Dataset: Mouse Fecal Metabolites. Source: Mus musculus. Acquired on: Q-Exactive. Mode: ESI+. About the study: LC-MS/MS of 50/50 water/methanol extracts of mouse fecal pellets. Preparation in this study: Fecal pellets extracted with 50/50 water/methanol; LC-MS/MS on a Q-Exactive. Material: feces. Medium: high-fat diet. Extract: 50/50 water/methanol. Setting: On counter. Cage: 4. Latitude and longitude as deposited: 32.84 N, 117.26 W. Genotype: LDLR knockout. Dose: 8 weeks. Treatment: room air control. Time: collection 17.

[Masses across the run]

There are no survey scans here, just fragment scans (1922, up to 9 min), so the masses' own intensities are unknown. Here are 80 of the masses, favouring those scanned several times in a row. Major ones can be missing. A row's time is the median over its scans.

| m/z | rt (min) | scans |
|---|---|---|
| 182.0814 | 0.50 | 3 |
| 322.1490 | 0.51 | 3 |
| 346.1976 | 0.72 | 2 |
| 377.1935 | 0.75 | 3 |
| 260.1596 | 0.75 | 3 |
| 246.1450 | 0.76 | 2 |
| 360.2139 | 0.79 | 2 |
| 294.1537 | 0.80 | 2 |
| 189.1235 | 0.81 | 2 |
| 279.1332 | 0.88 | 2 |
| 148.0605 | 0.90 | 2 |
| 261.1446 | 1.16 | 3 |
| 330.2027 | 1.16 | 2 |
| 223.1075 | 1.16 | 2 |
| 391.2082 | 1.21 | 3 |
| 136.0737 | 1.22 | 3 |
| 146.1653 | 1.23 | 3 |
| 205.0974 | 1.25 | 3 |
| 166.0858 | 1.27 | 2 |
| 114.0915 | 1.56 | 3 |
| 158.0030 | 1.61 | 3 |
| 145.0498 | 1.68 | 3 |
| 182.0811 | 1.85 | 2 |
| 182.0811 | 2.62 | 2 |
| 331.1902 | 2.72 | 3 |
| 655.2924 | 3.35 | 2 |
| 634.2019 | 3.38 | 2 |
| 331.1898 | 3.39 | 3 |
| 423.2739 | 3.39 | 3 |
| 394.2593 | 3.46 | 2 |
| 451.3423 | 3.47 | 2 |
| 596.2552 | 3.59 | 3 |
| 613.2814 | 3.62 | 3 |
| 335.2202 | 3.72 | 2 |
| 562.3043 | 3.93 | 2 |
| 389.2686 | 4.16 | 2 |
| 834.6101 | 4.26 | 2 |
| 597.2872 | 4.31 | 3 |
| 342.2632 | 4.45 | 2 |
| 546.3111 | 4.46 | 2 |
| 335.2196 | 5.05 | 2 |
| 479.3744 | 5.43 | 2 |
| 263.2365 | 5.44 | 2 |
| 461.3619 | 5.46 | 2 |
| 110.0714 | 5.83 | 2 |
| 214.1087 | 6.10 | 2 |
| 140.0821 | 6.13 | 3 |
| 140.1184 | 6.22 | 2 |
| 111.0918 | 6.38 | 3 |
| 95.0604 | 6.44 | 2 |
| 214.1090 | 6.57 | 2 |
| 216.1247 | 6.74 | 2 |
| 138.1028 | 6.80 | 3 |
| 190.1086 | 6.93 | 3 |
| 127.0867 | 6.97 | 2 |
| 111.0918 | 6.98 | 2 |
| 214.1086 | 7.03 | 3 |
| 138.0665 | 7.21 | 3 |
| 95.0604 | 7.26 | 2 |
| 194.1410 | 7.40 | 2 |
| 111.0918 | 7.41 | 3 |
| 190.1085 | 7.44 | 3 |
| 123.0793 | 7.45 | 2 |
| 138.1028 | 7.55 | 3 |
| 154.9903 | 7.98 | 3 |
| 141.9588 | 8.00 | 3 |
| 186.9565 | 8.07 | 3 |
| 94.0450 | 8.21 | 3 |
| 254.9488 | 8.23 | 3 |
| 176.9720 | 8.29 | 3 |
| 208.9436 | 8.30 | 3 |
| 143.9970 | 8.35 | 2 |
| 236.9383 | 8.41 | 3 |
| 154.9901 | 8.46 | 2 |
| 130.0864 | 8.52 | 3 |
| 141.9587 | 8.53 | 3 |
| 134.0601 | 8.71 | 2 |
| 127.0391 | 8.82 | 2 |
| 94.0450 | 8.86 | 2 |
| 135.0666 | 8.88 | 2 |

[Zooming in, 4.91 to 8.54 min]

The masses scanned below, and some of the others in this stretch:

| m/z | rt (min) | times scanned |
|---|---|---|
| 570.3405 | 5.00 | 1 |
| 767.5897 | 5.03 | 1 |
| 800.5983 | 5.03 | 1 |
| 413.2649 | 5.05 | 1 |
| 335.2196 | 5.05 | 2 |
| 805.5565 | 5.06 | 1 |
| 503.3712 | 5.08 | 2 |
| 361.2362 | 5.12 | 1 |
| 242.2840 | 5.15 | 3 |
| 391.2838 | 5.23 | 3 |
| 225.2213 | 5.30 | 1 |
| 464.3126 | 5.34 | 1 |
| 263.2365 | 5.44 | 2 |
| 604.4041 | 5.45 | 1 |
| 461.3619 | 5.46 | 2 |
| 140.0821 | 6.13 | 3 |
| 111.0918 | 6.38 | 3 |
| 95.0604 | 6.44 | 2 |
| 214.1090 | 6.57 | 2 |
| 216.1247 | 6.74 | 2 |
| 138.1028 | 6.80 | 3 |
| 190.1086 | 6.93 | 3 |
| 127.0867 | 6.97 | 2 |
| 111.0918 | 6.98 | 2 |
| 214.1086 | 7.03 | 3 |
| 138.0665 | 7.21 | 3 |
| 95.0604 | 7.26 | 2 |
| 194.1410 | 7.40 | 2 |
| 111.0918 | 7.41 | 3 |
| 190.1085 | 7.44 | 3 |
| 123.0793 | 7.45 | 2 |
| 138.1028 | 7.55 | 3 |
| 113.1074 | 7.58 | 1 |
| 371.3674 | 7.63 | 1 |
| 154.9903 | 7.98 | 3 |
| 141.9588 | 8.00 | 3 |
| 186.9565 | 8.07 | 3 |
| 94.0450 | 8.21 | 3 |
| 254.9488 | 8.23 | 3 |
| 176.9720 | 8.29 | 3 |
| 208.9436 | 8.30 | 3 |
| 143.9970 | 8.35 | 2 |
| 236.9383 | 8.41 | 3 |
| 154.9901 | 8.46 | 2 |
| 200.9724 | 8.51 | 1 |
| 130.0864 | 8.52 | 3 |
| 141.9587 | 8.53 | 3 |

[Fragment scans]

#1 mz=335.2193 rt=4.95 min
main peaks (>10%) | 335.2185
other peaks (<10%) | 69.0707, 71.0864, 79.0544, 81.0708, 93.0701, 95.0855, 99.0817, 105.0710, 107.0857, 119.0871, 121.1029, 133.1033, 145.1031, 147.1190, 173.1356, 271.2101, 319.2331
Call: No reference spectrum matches. Formula: undetermined. Fragments with one fitting formula: 107.0857 C8H11+, 105.0710 C8H9+, 95.0855 C7H11+, 93.0701 C7H9+, 81.0708 C6H9+, 79.0544 C6H7+, 71.0864 C5H11+, 69.0707 C5H9+.

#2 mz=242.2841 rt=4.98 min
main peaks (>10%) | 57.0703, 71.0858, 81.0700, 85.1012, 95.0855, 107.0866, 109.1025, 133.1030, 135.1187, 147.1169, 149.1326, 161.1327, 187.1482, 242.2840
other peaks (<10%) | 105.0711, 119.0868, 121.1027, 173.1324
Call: Composition C16H36N+; not identified further. This scan alone may not settle the call.

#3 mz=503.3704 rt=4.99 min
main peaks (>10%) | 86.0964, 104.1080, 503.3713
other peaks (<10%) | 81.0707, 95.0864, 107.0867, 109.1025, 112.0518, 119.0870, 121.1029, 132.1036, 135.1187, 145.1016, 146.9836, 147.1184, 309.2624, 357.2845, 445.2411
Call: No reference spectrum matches. Formula: undetermined. Fragments with one fitting formula: 145.1016 C11H13+, 107.0867 C8H11+, 104.1080 C5H14NO+, 95.0864 C7H11+, 86.0964 C5H12N+, 81.0707 C6H9+.

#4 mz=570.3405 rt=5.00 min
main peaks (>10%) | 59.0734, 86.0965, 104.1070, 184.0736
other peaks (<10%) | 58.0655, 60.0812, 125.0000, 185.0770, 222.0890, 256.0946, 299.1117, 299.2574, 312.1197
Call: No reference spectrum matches. Candidate ion formulas, none certain: C31H49NNaO7+, score 0.12. Fragments with one fitting formula: 104.1070 C5H14NO+, 86.0965 C5H12N+, 60.0812 C3H10N+, 58.0655 C3H8N+.

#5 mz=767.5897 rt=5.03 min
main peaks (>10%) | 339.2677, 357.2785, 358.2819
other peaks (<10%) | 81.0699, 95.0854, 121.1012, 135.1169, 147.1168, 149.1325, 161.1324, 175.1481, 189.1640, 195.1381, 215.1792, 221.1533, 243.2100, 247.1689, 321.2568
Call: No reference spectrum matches. Formula: undetermined. Fragments with one fitting formula: 161.1324 C12H17+, 149.1325 C11H17+, 147.1168 C11H15+, 135.1169 C10H15+, 121.1012 C9H13+, 95.0854 C7H11+, 81.0699 C6H9+.

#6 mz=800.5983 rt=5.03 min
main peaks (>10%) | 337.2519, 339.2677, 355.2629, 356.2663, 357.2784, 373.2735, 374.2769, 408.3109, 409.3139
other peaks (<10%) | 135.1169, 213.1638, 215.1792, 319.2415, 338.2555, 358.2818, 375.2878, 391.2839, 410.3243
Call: Ion formula probably C48H82NO8+. This ion alone may not settle the call. Estimated probability 0.54.
Peak assignments: 410.3243: C24H44NO4+; 408.3109: C24H42NO4+; 391.2839: C24H39O4+; 375.2878: C24H39O3+; 373.2735: C24H37O3+; 357.2784: C24H37O2+; 355.2629: C24H35O2+; 339.2677: C24H35O+; 337.2519: C24H33O+; 319.2415: C24H31+; 215.1792: C16H23+; 213.1638: C16H21+; 135.1169: C10H15+

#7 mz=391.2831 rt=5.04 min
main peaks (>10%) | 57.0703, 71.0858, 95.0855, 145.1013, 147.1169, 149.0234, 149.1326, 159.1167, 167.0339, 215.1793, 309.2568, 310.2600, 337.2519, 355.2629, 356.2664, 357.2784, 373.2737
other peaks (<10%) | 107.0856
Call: [M+H]+ of C24H38O4; probably 12-Ketolithocholic acid, CC(CCC(=O)O)C1CCC2C3CCC4CC(O)CCC4(C)C3CC(=O)C12C or a near isomer. Estimated probability 0.85. Class: Steroids and steroid derivatives.
Peak assignments: 373.2737: C24H37O3+; 355.2629: C24H35O2+; 337.2519: C24H33O+; 309.2568: C23H33+; 215.1793: C16H23+; 167.0339: C8H7O4+; 159.1167: C12H15+; 149.1326: C11H17+; 149.0234: C8H5O3+; 147.1169: C11H15+; 145.1013: C11H13+; 107.0856: C8H11+; 95.0855: C7H11+; 71.0858: C5H11+; 57.0703: C4H9+
Chance of each structure for C24H38O4 [M+H]+: 12-Ketolithocholic acid, CC(CCC(=O)O)C1CCC2C3CCC4CC(O)CCC4(C)C3CC(=O)C12C: 0.28; 3beta-Hydroxy-11-oxo-5beta-cholan-24-oic Acid, CC(CCC(=O)O)C1CCC2C3CCC4CC(O)CCC4(C)C3C(=O)CC12C: 0.07; 7beta-Hydroxy-12-oxo-5beta-cholan-24-oic Acid, CC(CCC(=O)O)C1CCC2C3C(O)CC4CCCCC4(C)C3CC(=O)C12C: 0.04; 3alpha,7beta-Dihydroxy-5beta-chol-22-en-24-oic Acid, CC(C=CC(=O)O)C1CCC2C3C(O)CC4CC(O)CCC4(C)C3CCC12C: 0.03; not listed: 0.58

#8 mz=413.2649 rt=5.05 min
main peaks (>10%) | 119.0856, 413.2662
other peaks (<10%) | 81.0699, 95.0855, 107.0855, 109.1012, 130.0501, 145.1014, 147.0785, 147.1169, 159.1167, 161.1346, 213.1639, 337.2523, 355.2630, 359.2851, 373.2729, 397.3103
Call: C24H38NaO4+; most likely C24H38O4 as [M+Na]+. No structure assigned. Estimated probability 0.96.
Peak assignments: 413.2662: precursor; 213.1639: C16H21+; 159.1167: C12H15+; 147.1169: C11H15+; 147.0785: C8H12NaO+; 145.1014: C11H13+; 119.0856: C9H11+; 109.1012: C8H13+; 107.0855: C8H11+; 95.0855: C7H11+; 81.0699: C6H9+
Chance of each structure for C24H38O4 [M+Na]+: Apocholic acid, CC(CCC(=O)O)C1CCC2=C3CCC4CC(O)CCC4(C)C3CC(O)C21C: 0.25; 6beta-Hydroxy-3-oxo-5beta-cholan-24-oic Acid, CC(CCC(=O)O)C1CCC2C3CC(O)C4CC(=O)CCC4(C)C3CCC12C: 0.06; 3a,7k-chenodeoxy-cholic-acid, CC(CCC(=O)O)C1CCC2C3C(=O)CC4CC(O)CCC4(C)C3CCC12C: 0.06; not listed: 0.63

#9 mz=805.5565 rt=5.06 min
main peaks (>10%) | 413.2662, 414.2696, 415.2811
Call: Tentatively CC(CCC(=O)O)C1CCC2C3C(O)CC4CC(OC(=O)CCC(C)C5CCC6C7C(O)CC8CC(O)CCC8(C)C7CC(O)C56C)CCC4(C)C3CCC12C or a related isomer (C48H78O8, [M+Na]+). This ion alone may not settle the call. Estimated probability 0.50.
Peak assignments: 415.2811: C24H40NaO4+

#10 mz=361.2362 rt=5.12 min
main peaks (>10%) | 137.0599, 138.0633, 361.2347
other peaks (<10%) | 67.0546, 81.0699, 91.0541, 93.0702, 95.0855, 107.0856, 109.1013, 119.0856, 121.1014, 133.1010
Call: Ion formula probably C22H33O4+. Estimated probability 0.82.
Peak assignments: 361.2347: precursor; 137.0599: C8H9O2+; 107.0856: C8H11+; 95.0855: C7H11+; 81.0699: C6H9+; 67.0546: C5H7+

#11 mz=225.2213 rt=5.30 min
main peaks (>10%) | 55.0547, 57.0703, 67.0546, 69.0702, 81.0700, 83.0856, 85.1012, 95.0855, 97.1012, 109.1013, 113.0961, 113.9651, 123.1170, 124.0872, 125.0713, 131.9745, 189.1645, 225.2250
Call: Composition C15H29O+; not identified further. Estimated probability 0.99.
Peak assignments: 123.1170: C9H15+; 113.0961: C7H13O+; 109.1013: C8H13+; 97.1012: C7H13+; 95.0855: C7H11+; 85.1012: C6H13+; 83.0856: C6H11+; 81.0700: C6H9+; 69.0702: C5H9+; 67.0546: C5H7+; 57.0703: C4H9+; 55.0547: C4H7+

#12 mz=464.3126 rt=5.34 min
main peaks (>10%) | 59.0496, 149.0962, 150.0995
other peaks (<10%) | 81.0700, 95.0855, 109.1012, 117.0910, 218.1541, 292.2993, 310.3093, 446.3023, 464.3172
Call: Composition C25H47KNO4+; not identified further. Estimated probability 0.92. Class: Fatty Acyls. This ion alone may not settle the call.
Peak assignments: 464.3172: precursor; 310.3093: C20H40NO+; 292.2993: C20H38N+; 218.1541: C14H20NO+; 149.0962: C10H13O+; 95.0855: C7H11+; 81.0700: C6H9+; 59.0496: C3H7O+

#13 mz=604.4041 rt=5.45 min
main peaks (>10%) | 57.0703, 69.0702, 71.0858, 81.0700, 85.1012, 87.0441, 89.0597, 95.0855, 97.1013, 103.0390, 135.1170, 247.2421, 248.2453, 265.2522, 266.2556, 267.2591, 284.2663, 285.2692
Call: Composition C31H58NO10+; not identified further. Estimated probability 0.99.
Peak assignments: 265.2522: C18H33O+; 247.2421: C18H31+; 135.1170: C10H15+; 103.0390: C4H7O3+; 97.1013: C7H13+; 95.0855: C7H11+; 89.0597: C4H9O2+; 87.0441: C4H7O2+; 85.1012: C6H13+; 81.0700: C6H9+; 71.0858: C5H11+; 69.0702: C5H9+; 57.0703: C4H9+

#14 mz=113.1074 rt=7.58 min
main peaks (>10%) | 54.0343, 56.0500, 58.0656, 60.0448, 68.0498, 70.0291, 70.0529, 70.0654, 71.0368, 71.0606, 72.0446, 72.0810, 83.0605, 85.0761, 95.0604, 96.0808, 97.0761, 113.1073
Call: C6H13N2+; most likely C6H12N2 as [M+H]+. No structure assigned. Estimated probability 0.87.
Peak assignments: 113.1073: precursor; 97.0761: C5H9N2+; 96.0808: C6H10N+; 85.0761: C4H9N2+; 83.0605: C4H7N2+; 72.0810: C4H10N+; 71.0606: C3H7N2+; 70.0654: C4H8N+; 68.0498: C4H6N+; 58.0656: C3H8N+; 56.0500: C3H6N+; 54.0343: C3H4N+

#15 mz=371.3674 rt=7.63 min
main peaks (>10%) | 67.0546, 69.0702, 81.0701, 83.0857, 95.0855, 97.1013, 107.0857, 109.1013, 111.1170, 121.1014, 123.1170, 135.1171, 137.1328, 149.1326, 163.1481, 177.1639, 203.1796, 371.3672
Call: Composition C27H47+; not identified further. Estimated probability 1.00. Class: Steroids and steroid derivatives.
Peak assignments: 371.3672: precursor; 203.1796: C15H23+; 177.1639: C13H21+; 163.1481: C12H19+; 149.1326: C11H17+; 137.1328: C10H17+; 135.1171: C10H15+; 123.1170: C9H15+; 121.1014: C9H13+; 111.1170: C8H15+; 109.1013: C8H13+; 107.0857: C8H11+; 97.1013: C7H13+; 95.0855: C7H11+; 83.0857: C6H11+; 81.0701: C6H9+; 69.0702: C5H9+; 67.0546: C5H7+

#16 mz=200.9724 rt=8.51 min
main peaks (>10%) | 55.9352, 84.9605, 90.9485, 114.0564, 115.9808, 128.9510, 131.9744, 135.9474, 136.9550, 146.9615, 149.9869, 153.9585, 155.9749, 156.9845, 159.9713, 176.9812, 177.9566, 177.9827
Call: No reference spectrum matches. Formula: undetermined.

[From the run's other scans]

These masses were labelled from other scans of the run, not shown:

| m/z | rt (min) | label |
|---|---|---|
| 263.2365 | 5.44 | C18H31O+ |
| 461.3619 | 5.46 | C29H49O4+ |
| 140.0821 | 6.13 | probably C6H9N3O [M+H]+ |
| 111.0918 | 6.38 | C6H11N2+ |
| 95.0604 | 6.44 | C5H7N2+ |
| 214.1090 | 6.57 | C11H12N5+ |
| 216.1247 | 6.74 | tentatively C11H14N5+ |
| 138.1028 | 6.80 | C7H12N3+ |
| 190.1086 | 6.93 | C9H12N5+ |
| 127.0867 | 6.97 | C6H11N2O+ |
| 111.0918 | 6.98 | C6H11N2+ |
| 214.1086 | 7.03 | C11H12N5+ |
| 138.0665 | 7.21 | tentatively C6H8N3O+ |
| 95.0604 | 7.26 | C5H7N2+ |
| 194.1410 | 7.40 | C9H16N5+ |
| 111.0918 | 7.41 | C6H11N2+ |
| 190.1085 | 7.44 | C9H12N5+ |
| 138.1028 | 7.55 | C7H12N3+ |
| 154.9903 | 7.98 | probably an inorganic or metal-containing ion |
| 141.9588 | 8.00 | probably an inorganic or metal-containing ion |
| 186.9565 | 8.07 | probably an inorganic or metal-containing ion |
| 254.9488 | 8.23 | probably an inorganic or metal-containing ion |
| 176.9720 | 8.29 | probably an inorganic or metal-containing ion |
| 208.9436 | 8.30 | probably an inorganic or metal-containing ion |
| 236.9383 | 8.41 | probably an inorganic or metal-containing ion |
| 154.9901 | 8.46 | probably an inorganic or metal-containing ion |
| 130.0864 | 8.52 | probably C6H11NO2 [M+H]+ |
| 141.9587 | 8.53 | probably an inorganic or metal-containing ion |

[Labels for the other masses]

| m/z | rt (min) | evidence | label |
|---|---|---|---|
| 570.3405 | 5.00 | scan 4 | unlabelled |
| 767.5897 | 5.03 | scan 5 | unlabelled |
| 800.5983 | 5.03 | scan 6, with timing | probably [M+NH4]+ of the molecule that gives 805.5565 (C48H78O8) |
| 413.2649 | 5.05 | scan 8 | probably C24H38O4 [M+Na]+ |
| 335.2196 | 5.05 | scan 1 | unlabelled |
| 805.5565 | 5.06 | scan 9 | tentatively CC(CCC(=O)O)C1CCC2C3C(O)CC4CC(OC(=O)CCC(C)C5CCC6C7C(O)CC8CC(O)CCC8(C)C7CC(O)C56C)CCC4(C)C3CCC12C or an isomer, C48H78O8 [M+Na]+ |
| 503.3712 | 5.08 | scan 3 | unlabelled |
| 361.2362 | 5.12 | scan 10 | tentatively C22H33O4+ |
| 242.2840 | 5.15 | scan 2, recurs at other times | probably C16H36N+ (perhaps background, or a peak's tail) |
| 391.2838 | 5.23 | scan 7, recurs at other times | likely 12-Ketolithocholic acid or an isomer, C24H38O4 [M+H]+ (perhaps background, or a peak's tail) |
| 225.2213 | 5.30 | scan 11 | C15H29O+ |
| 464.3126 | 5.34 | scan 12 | probably C25H47KNO4+ |
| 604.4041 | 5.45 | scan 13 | C31H58NO10+ |
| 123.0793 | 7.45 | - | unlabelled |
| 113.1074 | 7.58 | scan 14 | probably C6H12N2 [M+H]+ |
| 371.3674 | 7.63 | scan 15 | C27H47+ |
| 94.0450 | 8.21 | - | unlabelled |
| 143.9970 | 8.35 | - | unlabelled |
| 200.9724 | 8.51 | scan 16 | unlabelled |

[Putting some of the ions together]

- At 5.06 min, 2 masses probably come from one molecule, tentatively CC(CCC(=O)O)C1CCC2C3C(O)CC4CC(OC(=O)CCC(C)C5CCC6C7C(O)CC8CC(O)CCC8(C)C7CC(O)C56C)CCC4(C)C3CCC12C or an isomer (C48H78O8): 805.5565 [M+Na]+ and 800.5983 [M+NH4]+.